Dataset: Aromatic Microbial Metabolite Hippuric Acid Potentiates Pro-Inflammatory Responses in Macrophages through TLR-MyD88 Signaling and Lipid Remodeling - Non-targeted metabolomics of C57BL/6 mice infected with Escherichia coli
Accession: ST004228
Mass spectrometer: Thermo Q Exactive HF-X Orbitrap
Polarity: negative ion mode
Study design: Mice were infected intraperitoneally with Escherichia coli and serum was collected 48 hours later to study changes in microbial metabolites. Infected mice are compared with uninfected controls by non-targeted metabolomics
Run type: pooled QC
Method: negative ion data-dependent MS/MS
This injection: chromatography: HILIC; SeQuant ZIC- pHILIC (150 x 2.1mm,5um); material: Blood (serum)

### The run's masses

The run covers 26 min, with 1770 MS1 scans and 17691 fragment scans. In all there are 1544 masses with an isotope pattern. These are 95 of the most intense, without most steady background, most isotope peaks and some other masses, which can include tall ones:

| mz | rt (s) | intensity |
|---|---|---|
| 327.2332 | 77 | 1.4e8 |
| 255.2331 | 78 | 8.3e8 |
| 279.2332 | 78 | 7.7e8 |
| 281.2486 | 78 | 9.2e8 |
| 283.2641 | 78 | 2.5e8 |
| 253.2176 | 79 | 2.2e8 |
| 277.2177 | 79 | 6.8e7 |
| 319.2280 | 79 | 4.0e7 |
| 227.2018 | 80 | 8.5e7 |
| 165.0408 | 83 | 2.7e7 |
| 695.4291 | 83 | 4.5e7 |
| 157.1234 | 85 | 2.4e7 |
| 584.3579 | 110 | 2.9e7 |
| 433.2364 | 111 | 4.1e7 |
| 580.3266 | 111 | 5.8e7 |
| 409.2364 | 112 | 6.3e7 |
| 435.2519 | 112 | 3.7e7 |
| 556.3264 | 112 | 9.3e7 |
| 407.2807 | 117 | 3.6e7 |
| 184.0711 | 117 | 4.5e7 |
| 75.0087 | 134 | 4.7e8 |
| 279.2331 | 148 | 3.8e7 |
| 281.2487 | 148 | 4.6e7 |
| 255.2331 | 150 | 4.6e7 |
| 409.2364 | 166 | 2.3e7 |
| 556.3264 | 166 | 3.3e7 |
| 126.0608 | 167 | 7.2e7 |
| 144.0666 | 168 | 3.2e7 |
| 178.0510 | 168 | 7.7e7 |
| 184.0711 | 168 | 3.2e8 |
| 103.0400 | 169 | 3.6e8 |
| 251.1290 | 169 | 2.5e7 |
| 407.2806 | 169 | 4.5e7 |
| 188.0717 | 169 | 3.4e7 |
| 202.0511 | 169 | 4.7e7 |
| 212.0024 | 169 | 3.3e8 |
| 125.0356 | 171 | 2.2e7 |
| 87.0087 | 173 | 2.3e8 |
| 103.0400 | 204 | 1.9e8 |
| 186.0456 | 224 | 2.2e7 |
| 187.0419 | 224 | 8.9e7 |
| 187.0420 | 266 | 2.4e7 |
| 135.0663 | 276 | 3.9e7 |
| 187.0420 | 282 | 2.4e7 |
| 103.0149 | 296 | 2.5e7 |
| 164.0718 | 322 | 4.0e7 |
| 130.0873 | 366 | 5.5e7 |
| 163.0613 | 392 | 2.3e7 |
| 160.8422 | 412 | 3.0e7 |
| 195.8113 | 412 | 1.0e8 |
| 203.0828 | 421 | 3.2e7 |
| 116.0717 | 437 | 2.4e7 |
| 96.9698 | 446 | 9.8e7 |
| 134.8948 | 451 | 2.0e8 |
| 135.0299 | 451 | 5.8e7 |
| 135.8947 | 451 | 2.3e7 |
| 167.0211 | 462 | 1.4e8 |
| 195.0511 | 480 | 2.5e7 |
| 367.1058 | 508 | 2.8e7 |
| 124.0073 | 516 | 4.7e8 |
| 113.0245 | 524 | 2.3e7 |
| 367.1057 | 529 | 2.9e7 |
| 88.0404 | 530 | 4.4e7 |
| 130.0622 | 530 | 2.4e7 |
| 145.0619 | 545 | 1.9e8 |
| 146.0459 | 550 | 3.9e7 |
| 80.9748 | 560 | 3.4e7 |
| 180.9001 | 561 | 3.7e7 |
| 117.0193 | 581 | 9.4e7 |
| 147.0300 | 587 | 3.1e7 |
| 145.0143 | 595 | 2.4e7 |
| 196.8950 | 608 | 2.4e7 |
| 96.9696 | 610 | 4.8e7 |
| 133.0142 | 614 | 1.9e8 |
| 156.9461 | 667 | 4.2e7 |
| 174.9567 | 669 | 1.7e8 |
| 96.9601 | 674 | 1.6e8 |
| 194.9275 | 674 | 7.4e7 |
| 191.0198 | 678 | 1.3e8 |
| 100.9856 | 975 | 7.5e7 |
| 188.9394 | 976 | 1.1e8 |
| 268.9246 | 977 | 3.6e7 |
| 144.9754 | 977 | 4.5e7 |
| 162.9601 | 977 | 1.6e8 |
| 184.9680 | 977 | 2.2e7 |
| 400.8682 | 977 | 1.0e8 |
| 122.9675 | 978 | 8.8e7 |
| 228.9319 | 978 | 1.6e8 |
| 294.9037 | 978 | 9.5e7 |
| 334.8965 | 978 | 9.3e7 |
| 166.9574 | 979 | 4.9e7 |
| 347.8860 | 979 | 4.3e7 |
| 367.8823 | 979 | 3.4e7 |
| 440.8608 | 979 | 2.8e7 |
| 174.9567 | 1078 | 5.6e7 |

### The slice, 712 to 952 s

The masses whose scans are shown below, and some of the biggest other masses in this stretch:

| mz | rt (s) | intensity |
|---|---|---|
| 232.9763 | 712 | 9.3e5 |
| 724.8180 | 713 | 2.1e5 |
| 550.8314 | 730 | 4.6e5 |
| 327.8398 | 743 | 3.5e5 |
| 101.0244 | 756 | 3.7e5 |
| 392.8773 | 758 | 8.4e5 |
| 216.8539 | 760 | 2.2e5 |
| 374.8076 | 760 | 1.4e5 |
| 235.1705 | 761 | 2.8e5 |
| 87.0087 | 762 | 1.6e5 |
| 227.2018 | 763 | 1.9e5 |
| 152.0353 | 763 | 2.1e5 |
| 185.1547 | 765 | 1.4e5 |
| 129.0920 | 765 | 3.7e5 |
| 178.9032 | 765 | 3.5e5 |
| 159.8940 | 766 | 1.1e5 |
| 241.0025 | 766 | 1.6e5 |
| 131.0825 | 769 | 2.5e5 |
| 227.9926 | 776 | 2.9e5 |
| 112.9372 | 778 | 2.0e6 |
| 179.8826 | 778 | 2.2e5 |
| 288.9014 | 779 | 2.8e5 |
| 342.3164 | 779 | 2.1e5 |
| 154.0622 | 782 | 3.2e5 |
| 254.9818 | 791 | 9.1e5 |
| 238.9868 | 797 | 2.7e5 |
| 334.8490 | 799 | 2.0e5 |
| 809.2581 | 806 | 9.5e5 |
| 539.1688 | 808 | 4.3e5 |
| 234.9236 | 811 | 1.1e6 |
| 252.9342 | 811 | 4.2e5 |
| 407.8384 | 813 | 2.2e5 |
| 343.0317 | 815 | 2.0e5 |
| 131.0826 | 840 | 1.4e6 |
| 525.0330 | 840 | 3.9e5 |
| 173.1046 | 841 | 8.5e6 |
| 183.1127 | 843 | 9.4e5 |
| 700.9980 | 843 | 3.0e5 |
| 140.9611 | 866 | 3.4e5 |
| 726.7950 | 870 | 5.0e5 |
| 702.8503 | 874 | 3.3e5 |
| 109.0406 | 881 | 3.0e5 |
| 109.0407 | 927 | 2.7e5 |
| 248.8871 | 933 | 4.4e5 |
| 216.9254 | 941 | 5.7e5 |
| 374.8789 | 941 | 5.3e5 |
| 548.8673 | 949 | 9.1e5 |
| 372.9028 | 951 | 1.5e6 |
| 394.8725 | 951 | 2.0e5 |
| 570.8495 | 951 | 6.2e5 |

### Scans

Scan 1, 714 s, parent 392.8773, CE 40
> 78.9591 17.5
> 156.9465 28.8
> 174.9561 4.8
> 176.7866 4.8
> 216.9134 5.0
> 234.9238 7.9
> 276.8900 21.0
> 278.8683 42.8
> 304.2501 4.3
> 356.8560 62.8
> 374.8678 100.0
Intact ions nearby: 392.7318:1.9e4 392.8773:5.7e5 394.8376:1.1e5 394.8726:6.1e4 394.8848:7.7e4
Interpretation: Likely inorganic or metal-containing ion.

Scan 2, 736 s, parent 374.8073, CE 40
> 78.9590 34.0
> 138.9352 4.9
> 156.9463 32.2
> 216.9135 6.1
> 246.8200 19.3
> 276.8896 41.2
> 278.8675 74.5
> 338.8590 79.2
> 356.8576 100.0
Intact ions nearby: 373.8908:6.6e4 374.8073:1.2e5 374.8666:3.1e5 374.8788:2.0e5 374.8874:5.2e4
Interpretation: Likely inorganic or metal-containing ion. The spectrum may be mixed.

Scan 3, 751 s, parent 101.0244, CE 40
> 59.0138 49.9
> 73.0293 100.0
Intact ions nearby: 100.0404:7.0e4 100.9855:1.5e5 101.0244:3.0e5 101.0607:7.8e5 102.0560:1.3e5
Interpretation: The ion is C4H5O3-.
Peak formulas, by exact mass: 73.0293 C3H5O2- (loss of CO); 59.0138 C2H3O2- (loss of C2H2O)

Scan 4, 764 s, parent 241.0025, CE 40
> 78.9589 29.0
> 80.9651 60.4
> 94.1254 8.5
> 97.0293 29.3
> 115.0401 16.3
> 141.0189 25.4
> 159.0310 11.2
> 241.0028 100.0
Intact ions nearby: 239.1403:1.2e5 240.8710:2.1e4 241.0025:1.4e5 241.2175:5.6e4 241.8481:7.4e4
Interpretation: Ion C6H9O8S-, likely [M-H]- of C6H10O8S; structure open.
Ranked candidates for C6H10O8S [M-H]-: O=C(O)CC(O)(CCS(=O)(=O)O)C(=O)O (in silico) (4%); 6-deoxy-6-sulfoglucono-1,5-lactone, O=C1OC(CS(=O)(=O)O)C(O)C(O)C1O (3%); 2-(2-hydroxyethyl)-2-sulfobutanedioic acid, O=C(O)CC(CCO)(C(=O)O)S(=O)(=O)O (3%); other (90%)
Peak formulas, by exact mass: 241.0028 C6H9O8S- (precursor); 141.0189 C6H5O4-; 115.0401 C5H7O3-; 97.0293 C5H5O2-; 80.9651 HO3S-

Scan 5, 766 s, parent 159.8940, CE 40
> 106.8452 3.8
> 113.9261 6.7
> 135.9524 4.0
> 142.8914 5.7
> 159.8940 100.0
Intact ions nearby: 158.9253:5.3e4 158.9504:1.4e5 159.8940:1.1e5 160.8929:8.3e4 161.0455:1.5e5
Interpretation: Likely inorganic or metal-containing ion.

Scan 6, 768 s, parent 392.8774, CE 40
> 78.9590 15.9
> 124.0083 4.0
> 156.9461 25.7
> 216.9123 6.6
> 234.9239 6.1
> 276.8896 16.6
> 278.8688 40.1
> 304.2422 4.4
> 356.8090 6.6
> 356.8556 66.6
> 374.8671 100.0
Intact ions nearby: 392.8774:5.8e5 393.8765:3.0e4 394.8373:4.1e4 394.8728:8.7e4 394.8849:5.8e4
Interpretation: Likely inorganic or metal-containing ion.

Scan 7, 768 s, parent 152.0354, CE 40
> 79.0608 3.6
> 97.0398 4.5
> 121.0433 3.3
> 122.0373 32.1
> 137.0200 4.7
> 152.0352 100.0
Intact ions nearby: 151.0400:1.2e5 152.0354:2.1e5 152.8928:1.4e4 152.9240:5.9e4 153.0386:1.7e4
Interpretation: Ion C7H6NO3-, likely [M-H]- of C7H7NO3; structure open.

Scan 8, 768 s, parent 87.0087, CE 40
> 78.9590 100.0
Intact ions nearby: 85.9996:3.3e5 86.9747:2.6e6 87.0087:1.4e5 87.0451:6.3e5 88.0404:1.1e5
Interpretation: Best ion formula, uncertain: C3H3O3-. Some main peaks are unassigned, so the spectrum may be mixed. The spectrum may be mixed.

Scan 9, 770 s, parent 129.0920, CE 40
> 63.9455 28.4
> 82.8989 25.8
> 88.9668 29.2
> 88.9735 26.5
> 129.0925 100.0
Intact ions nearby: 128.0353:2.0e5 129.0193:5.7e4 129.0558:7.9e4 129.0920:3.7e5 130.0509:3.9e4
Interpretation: Best ion formula, uncertain: C7H13O2-. Some main peaks are unassigned, so the spectrum may be mixed.

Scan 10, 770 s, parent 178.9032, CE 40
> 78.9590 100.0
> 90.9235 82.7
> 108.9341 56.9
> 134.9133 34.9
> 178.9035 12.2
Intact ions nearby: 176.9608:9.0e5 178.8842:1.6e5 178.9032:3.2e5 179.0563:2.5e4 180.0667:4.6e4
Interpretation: Likely inorganic or metal-containing ion.

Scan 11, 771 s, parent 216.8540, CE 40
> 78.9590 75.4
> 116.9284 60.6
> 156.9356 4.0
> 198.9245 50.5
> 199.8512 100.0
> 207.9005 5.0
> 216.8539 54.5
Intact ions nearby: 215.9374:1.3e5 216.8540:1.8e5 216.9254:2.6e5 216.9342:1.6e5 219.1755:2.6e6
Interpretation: Likely inorganic or metal-containing ion. The spectrum may be mixed.

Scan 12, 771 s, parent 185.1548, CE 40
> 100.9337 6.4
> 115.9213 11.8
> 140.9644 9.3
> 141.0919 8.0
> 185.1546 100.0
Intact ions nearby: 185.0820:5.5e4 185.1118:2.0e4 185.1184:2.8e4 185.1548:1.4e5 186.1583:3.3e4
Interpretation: Ion C11H21O2-, likely [M-H]- of C11H22O2; structure open.

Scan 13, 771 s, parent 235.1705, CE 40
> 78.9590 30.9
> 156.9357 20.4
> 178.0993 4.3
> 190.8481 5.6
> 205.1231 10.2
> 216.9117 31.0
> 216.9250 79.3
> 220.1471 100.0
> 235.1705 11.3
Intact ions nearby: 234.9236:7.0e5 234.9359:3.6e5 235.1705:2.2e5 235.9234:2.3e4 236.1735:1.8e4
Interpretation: Tentatively 2,6-di-tert-butyl-4-methoxyphenol, COc1cc(C(C)(C)C)c(O)c(C(C)(C)C)c1 (C15H24O2, [M-H]-). The spectrum may be mixed.

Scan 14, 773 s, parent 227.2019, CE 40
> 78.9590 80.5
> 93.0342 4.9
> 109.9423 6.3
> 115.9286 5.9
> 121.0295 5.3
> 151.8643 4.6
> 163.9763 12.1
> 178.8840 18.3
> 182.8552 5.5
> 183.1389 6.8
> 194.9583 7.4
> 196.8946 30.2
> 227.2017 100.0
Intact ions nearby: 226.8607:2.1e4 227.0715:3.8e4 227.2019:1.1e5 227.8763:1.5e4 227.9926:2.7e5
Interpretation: Best ion formula, uncertain: C14H27O2-. Some main peaks are unassigned, so the spectrum may be mixed.

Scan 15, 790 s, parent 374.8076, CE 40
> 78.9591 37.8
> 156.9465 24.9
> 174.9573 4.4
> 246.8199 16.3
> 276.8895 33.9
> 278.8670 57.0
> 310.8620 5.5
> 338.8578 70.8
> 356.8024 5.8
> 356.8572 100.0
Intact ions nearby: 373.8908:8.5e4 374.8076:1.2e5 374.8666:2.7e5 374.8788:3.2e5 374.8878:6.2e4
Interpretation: Likely inorganic or metal-containing ion. The spectrum may be mixed.

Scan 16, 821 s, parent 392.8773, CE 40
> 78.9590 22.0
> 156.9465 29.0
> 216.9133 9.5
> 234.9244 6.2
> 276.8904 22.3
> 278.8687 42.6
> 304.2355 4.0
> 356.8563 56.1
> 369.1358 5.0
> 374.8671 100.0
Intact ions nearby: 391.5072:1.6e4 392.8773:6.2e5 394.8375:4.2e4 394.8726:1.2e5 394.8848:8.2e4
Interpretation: Likely inorganic or metal-containing ion.

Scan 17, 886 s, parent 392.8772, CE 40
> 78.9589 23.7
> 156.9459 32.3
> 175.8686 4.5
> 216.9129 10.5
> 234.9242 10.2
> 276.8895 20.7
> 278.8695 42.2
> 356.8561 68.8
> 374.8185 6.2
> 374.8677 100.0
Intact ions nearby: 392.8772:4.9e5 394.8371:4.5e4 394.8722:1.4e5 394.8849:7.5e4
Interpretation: Likely inorganic or metal-containing ion.

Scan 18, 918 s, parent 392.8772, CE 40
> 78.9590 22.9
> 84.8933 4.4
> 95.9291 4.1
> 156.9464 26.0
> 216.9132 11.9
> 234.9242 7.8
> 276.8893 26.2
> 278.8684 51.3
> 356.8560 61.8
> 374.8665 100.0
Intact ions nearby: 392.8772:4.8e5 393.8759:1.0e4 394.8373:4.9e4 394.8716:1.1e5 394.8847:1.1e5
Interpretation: Likely inorganic or metal-containing ion.

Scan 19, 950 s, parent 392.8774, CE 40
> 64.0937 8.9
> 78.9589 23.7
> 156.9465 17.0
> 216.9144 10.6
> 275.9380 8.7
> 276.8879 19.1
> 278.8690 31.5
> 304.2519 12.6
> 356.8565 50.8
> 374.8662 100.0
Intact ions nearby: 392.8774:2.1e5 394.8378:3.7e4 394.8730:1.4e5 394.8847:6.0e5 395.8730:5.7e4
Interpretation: Likely inorganic or metal-containing ion.

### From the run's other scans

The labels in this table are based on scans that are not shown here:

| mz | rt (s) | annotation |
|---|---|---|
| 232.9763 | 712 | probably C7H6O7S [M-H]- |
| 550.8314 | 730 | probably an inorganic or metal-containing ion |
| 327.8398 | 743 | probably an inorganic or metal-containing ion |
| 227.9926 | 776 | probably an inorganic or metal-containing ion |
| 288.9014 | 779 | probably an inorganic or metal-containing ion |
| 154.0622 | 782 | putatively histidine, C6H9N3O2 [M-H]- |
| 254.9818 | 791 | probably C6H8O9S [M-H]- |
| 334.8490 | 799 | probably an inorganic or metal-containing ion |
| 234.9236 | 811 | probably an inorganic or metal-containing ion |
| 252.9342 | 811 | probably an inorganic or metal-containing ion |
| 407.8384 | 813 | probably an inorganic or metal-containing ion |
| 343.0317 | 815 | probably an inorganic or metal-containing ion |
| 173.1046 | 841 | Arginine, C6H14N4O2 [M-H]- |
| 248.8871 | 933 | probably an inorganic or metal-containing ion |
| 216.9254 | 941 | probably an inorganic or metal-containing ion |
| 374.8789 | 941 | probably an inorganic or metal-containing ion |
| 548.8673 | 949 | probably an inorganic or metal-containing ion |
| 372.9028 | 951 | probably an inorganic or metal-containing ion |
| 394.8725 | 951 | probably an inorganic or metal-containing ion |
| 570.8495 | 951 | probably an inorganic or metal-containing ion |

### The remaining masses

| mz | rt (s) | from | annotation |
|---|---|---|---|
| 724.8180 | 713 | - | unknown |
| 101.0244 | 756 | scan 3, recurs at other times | C4H5O3- (perhaps background, or a peak's tail) |
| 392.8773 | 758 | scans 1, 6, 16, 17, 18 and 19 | probably an inorganic or metal-containing ion |
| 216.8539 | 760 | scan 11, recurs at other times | probably an inorganic or metal-containing ion (perhaps background, or a peak's tail) |
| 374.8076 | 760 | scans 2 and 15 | probably an inorganic or metal-containing ion |
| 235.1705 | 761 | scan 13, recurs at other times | tentatively 2,6-di-tert-butyl-4-methoxyphenol, C15H24O2 [M-H]- (the spectrum may be mixed), usually a lab contaminant (perhaps background, or a peak's tail) |
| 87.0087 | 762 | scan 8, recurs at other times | tentatively C3H3O3- (the spectrum may be mixed) (perhaps background, or a peak's tail) |
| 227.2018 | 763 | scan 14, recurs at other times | tentatively C14H27O2- (the spectrum may be mixed) (perhaps background, or a peak's tail) |
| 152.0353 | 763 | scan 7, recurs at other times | probably C7H7NO3 [M-H]- (perhaps background, or a peak's tail) |
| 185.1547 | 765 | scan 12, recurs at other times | probably C11H22O2 [M-H]- (perhaps background, or a peak's tail) |
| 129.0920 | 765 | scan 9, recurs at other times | tentatively C7H13O2- (the spectrum may be mixed) (perhaps background, or a peak's tail) |
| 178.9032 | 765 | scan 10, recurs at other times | probably an inorganic or metal-containing ion (perhaps background, or a peak's tail) |
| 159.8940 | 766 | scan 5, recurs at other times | probably an inorganic or metal-containing ion (perhaps background, or a peak's tail) |
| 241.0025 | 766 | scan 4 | probably C6H10O8S [M-H]- |
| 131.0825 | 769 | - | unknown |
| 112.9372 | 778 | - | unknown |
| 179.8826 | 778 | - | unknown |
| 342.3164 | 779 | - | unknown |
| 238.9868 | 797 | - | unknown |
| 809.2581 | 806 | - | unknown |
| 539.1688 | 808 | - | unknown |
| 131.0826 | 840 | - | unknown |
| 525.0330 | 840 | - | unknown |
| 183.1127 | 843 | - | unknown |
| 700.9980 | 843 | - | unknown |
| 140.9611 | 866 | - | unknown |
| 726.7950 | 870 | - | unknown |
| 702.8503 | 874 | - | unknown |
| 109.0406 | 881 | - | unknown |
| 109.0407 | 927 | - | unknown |